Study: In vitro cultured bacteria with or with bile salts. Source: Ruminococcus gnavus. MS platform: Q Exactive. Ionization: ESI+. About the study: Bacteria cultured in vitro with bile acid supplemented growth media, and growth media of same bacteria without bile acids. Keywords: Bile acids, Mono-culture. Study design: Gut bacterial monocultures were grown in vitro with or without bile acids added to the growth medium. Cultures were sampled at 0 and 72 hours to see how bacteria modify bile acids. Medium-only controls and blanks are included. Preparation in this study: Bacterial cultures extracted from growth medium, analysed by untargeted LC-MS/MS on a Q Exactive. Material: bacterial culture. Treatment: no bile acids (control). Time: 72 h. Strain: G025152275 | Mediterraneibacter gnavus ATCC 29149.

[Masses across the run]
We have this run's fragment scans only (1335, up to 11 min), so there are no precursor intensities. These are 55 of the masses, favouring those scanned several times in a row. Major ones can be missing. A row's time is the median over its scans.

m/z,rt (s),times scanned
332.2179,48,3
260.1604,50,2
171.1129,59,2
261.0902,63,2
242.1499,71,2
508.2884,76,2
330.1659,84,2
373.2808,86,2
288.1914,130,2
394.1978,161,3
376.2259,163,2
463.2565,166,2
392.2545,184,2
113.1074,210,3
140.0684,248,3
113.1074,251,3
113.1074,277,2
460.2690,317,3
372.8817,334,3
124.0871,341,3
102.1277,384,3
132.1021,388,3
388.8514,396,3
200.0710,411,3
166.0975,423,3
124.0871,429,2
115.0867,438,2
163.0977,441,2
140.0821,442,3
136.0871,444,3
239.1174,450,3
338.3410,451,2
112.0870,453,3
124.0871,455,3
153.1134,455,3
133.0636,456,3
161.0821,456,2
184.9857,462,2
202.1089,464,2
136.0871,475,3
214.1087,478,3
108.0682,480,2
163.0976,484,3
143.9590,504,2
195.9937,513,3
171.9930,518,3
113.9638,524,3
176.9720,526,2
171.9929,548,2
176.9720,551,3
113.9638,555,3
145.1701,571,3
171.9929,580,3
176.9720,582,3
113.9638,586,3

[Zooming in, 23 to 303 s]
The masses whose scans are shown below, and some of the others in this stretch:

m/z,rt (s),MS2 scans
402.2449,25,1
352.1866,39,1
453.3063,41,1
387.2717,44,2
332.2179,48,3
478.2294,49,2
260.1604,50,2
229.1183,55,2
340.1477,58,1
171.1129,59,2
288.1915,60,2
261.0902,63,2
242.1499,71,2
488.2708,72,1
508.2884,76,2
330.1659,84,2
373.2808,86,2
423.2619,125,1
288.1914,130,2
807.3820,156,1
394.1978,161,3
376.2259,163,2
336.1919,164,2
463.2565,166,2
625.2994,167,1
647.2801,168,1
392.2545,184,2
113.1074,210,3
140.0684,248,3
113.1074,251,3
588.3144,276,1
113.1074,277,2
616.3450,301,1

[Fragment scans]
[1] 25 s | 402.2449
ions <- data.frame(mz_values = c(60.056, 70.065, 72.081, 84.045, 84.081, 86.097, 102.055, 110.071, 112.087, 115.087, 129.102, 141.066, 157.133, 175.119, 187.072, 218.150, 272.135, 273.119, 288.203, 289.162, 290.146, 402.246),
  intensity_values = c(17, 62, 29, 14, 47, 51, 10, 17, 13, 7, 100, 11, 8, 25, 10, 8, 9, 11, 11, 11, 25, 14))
Tentatively Ile-Asn-Arg, CCC(C)C(N)C(=O)NC(CC(N)=O)C(=O)NC(CCCN=C(N)N)C(=O)O or a related isomer (C16H31N7O5, [M+H]+). Confidence 0.51.
Peaks:
402.246: C16H32N7O5+ precursor
290.146: C10H20N5O5+
289.162: C10H21N6O4+
288.203: C12H26N5O3+
273.119: C10H17N4O5+
272.135: C10H18N5O4+
218.150: C9H20N3O3+
187.072: C7H11N2O4+
175.119: C6H15N4O2+
157.133: C8H17N2O+
141.066: C6H9N2O2+
115.087: C5H11N2O+
112.087: C5H10N3+
110.071: C5H8N3+
102.055: C4H8NO2+
86.097: C5H12N+
84.081: C5H10N+
84.045: C4H6NO+
72.081: C4H10N+
70.065: C4H8N+

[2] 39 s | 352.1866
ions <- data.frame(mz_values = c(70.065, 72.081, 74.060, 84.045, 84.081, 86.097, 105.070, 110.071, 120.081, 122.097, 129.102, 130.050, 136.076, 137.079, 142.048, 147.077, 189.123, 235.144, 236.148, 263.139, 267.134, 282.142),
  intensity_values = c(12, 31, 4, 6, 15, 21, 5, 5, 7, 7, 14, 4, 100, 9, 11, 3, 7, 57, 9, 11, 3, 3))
Tentatively Tyr-Val-Ala, CC(NC(=O)C(NC(=O)C(N)Cc1ccc(O)cc1)C(C)C)C(=O)O or a related isomer (C17H25N3O5, [M+H]+). Confidence 0.52.
Candidates for C17H25N3O5 [M+H]+, with the chance of each:
13% Tyr-Val-Ala, CC(NC(=O)C(NC(=O)C(N)Cc1ccc(O)cc1)C(C)C)C(=O)O
12% Tyr-Ala-Val, CC(NC(=O)C(N)Cc1ccc(O)cc1)C(=O)NC(C(=O)O)C(C)C
3% Val-Tyr-Ala, CC(NC(=O)C(Cc1ccc(O)cc1)NC(=O)C(N)C(C)C)C(=O)O
72% something else
Peaks:
263.139: C14H19N2O3+ loss of C3H7NO2
235.144: C13H19N2O2+
189.123: C8H17N2O3+
136.076: C8H10NO+
130.050: C5H8NO3+
122.097: C8H12N+
120.081: C8H10N+
110.071: C5H8N3+
105.070: C8H9+
86.097: C5H12N+
84.081: C5H10N+
84.045: C4H6NO+
72.081: C4H10N+
70.065: C4H8N+

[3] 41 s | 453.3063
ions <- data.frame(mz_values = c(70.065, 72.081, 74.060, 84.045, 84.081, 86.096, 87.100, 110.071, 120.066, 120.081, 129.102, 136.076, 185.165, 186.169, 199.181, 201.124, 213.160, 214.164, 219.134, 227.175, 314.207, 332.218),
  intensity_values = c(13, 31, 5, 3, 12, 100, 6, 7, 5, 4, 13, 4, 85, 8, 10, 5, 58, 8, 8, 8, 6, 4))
Fragments with one fitting formula: 110.071 C5H8N3+, 86.096 C5H12N+, 84.081 C5H10N+, 72.081 C4H10N+, 70.065 C4H8N+. Commonly read as 86.096 (leucine or isoleucine immonium), though other structures fit. No confident formula. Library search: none.

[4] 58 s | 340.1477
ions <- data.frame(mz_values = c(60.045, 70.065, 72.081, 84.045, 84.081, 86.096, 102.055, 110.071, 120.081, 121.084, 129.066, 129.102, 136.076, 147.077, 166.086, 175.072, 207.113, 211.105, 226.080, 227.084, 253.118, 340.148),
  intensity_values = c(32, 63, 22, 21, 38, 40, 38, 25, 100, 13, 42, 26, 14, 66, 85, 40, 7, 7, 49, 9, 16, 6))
Tentative composition C13H23N3NaO6+. Another ion of the same compound would help confirm this. Confidence 0.76.
Peaks:
340.148: C13H23N3NaO6+ precursor
253.118: C12H17N2O4+
226.080: C7H13N3NaO4+
211.105: C8H16N2NaO3+
207.113: C11H15N2O2+
175.072: C6H11N2O4+
166.086: C9H12NO2+
147.077: C5H11N2O3+
136.076: C8H10NO+
129.066: C5H9N2O2+
120.081: C8H10N+
110.071: C5H8N3+
102.055: C4H8NO2+
86.096: C5H12N+
84.081: C5H10N+
84.045: C4H6NO+
72.081: C4H10N+
70.065: C4H8N+
60.045: C2H6NO+

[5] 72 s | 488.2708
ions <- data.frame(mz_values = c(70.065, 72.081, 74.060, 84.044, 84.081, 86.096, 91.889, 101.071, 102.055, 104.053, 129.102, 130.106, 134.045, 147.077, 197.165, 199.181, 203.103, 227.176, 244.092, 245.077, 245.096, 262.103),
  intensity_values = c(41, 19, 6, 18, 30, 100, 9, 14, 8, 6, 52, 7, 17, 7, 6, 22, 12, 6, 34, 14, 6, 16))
Fragments with one fitting formula: 147.077 C5H11N2O3+, 102.055 C4H8NO2+, 101.071 C4H9N2O+, 86.096 C5H12N+, 84.081 C5H10N+, 84.044 C4H6NO+, 74.060 C3H8NO+, 72.081 C4H10N+, 70.065 C4H8N+. Commonly read as 86.096 (leucine or isoleucine immonium), 84.081 (lysine or pipecolate immonium), 84.044 (glutamate or glutamine fragment), though other structures fit. No confident formula. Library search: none.

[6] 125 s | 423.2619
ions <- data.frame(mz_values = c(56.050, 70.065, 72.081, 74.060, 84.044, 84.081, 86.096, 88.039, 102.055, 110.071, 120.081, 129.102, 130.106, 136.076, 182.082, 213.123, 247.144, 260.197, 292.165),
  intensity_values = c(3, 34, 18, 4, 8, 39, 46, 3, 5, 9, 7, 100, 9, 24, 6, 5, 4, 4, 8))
Tentatively Lys-Leu-Tyr, CC(C)CC(NC(=O)C(N)CCCCN)C(=O)NC(Cc1ccc(O)cc1)C(=O)O or a related isomer (C21H34N4O5, [M+H]+). Confidence 0.52.
Candidates for C21H34N4O5 [M+H]+, with the chance of each:
24% Lys-Leu-Tyr, CC(C)CC(NC(=O)C(N)CCCCN)C(=O)NC(Cc1ccc(O)cc1)C(=O)O
13% Lys-Ile-Tyr, CCC(C)C(NC(=O)C(N)CCCCN)C(=O)NC(Cc1ccc(O)cc1)C(=O)O
11% Leu-Lys-Tyr, CC(C)CC(N)C(=O)NC(CCCCN)C(=O)NC(Cc1ccc(O)cc1)C(=O)O
52% something else
Peaks:
292.165: C15H22N3O3+
213.123: C10H17N2O3+
182.082: C9H12NO3+
136.076: C8H10NO+
120.081: C8H10N+
110.071: C5H8N3+
102.055: C4H8NO2+
86.096: C5H12N+
84.081: C5H10N+
84.044: C4H6NO+
74.060: C3H8NO+
72.081: C4H10N+
70.065: C4H8N+

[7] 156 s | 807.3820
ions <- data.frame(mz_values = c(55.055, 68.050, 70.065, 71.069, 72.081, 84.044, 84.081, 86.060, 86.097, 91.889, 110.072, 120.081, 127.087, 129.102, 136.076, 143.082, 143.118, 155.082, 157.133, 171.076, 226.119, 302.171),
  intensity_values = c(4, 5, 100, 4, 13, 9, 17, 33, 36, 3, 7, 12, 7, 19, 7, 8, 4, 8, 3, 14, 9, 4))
Fragments with one fitting formula: 171.076 C7H11N2O3+, 155.082 C7H11N2O2+, 143.082 C6H11N2O2+, 136.076 C8H10NO+, 127.087 C6H11N2O+, 120.081 C8H10N+, 86.097 C5H12N+, 86.060 C4H8NO+, 84.081 C5H10N+, 84.044 C4H6NO+, 72.081 C4H10N+, 70.065 C4H8N+, 68.050 C4H6N+. Commonly read as 86.097 (leucine or isoleucine immonium), 84.081 (lysine or pipecolate immonium), 70.065 (proline immonium), though other structures fit. No confident formula. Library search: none.

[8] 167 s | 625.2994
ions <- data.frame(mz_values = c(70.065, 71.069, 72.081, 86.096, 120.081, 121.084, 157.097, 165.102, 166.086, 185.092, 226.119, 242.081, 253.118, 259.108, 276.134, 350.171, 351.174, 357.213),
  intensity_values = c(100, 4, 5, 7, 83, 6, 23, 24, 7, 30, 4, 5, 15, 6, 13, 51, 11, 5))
Tentatively NC(=O)CCC(NC(=O)C(N)Cc1ccccc1)C(=O)N1CCCC1C(=O)NC(CO)C(=O)NC(Cc1ccccc1)C(=O)O or a related isomer (C31H40N6O8, [M+H]+). Confidence 0.61.
Peaks:
357.213: C16H29N4O5+
350.171: C17H24N3O5+
276.134: C14H18N3O3+
259.108: C14H15N2O3+
253.118: C12H17N2O4+
242.081: C14H12NO3+
226.119: C10H16N3O3+
185.092: C8H13N2O3+
166.086: C9H12NO2+
165.102: C9H13N2O+
157.097: C7H13N2O2+
120.081: C8H10N+
86.096: C5H12N+
72.081: C4H10N+
70.065: C4H8N+

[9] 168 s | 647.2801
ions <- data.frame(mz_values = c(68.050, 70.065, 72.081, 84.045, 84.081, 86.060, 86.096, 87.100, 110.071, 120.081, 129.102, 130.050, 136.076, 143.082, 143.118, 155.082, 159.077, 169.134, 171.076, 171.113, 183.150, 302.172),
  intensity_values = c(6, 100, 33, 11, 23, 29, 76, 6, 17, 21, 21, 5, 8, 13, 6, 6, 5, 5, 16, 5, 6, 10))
Comes out with scan 8, and together they fit one molecule, C31H40N6O8, as [M+H]+ there and [M+Na]+ here. Tentatively NC(=O)CCC(NC(=O)C(N)Cc1ccccc1)C(=O)N1CCCC1C(=O)NC(CO)C(=O)NC(Cc1ccccc1)C(=O)O or a related isomer (C31H40N6O8, [M+Na]+). Confidence 0.56. Class: Carboxylic acids and derivatives. Another ion of the same compound would help confirm this.
Peaks:
183.150: C10H19N2O+
171.113: C8H15N2O2+
171.076: C7H11N2O3+
169.134: C9H17N2O+
159.077: C6H11N2O3+
155.082: C7H11N2O2+
143.118: C7H15N2O+
143.082: C6H11N2O2+
136.076: C8H10NO+
130.050: C5H8NO3+
120.081: C8H10N+
110.071: C5H8N3+
86.096: C5H12N+
86.060: C4H8NO+
84.081: C5H10N+
84.045: C4H6NO+
72.081: C4H10N+
70.065: C4H8N+
68.050: C4H6N+

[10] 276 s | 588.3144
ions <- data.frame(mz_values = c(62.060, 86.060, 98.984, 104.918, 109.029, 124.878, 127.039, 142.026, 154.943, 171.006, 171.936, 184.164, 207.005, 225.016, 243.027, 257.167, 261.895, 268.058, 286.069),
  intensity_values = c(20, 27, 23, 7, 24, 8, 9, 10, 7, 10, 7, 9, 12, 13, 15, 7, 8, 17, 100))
Tentative composition C25H51NO12P+. Confidence 0.71.
Peaks:
286.069: C8H17NO8P+
268.058: C8H15NO7P+
243.027: C6H12O8P+
225.016: C6H10O7P+
207.005: C6H8O6P+
171.006: C3H8O6P+
142.026: C2H9NO4P+
127.039: C6H7O3+
109.029: C6H5O2+
98.984: H4O4P+
86.060: C4H8NO+
62.060: C2H8NO+

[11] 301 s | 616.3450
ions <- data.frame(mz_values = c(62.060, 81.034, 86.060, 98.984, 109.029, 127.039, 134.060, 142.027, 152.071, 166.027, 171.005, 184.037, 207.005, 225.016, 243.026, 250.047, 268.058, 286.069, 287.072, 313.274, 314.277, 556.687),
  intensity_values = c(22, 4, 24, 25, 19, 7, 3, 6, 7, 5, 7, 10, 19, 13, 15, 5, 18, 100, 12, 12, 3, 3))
Likely formula C27H54NO12P ([M+H]+, ion C27H55NO12P+). Confidence 0.84.
Candidates for C27H54NO12P [M+H]+, with the chance of each:
17% CCCCCCCCCCCCCCCC(=O)OCC(O)COC1OC(COP(=O)(O)OCCN)C(O)C(O)C1O (in silico)
83% something else
Peaks:
313.274: C19H37O3+
286.069: C8H17NO8P+
268.058: C8H15NO7P+
250.047: C8H13NO6P+
243.026: C6H12O8P+
225.016: C6H10O7P+
207.005: C6H8O6P+
184.037: C4H11NO5P+
171.005: C3H8O6P+
166.027: C4H9NO4P+
152.071: C8H10NO2+
142.027: C2H9NO4P+
127.039: C6H7O3+
109.029: C6H5O2+
98.984: H4O4P+
86.060: C4H8NO+
81.034: C5H5O+
62.060: C2H8NO+

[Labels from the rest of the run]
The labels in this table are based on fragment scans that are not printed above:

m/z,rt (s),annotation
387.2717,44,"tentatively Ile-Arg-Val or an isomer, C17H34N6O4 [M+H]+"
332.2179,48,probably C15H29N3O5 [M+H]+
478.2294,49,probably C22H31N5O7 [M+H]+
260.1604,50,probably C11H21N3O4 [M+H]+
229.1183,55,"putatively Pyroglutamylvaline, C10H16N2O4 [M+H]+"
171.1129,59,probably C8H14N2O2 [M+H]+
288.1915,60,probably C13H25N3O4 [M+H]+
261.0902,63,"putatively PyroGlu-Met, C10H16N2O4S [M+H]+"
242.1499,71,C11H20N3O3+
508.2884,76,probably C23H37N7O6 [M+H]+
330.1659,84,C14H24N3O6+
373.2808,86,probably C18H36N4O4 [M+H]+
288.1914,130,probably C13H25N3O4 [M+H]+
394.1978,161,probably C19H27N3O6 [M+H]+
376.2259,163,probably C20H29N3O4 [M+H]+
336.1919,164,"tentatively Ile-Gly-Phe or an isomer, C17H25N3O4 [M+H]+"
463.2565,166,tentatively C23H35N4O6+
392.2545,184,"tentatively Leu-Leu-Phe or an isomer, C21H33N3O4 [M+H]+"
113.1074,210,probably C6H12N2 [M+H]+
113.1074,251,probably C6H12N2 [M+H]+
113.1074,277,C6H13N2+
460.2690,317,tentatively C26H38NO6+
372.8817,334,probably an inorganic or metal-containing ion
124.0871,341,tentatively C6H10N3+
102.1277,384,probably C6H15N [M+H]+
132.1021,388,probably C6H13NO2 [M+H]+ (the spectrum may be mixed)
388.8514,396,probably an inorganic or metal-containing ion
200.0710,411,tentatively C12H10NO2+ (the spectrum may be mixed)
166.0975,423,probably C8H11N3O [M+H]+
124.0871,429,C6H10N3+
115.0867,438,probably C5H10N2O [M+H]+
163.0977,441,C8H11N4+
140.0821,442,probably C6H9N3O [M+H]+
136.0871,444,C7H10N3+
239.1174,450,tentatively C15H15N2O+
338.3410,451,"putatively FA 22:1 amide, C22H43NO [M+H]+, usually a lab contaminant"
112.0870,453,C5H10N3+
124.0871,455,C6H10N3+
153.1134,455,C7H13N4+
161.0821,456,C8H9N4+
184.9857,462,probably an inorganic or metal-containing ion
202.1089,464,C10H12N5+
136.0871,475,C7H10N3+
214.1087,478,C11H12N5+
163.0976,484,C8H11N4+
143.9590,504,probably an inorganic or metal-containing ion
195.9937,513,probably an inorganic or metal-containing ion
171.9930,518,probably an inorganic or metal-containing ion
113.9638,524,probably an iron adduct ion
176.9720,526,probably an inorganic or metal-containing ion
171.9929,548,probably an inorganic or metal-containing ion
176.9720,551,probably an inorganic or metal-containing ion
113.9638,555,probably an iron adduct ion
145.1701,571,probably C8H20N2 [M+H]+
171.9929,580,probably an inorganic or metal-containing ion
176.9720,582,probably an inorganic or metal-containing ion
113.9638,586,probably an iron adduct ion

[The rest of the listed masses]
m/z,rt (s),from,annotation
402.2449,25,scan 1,"tentatively Ile-Asn-Arg or an isomer, C16H31N7O5 [M+H]+"
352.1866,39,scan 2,"tentatively Tyr-Val-Ala or an isomer, C17H25N3O5 [M+H]+"
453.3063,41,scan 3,unknown
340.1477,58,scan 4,tentatively C13H23N3NaO6+
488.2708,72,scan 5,unknown
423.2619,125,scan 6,"tentatively Lys-Leu-Tyr or an isomer, C21H34N4O5 [M+H]+"
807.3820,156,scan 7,unknown
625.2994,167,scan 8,"tentatively NC(=O)CCC(NC(=O)C(N)Cc1ccccc1)C(=O)N1CCCC1C(=O)NC(CO)C(=O)NC(Cc1ccccc1)C(=O)O or an isomer, C31H40N6O8 [M+H]+"
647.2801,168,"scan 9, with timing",probably [M+Na]+ of the molecule that gives 625.2994 (C31H40N6O8)
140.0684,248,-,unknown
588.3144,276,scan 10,tentatively C25H51NO12P+
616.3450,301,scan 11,probably C27H54NO12P [M+H]+
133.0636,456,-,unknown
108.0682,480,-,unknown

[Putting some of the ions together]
- At 167 s, 2 masses probably come from one molecule, tentatively NC(=O)CCC(NC(=O)C(N)Cc1ccccc1)C(=O)N1CCCC1C(=O)NC(CO)C(=O)NC(Cc1ccccc1)C(=O)O or an isomer (C31H40N6O8): 625.2994 [M+H]+ and 647.2801 [M+Na]+.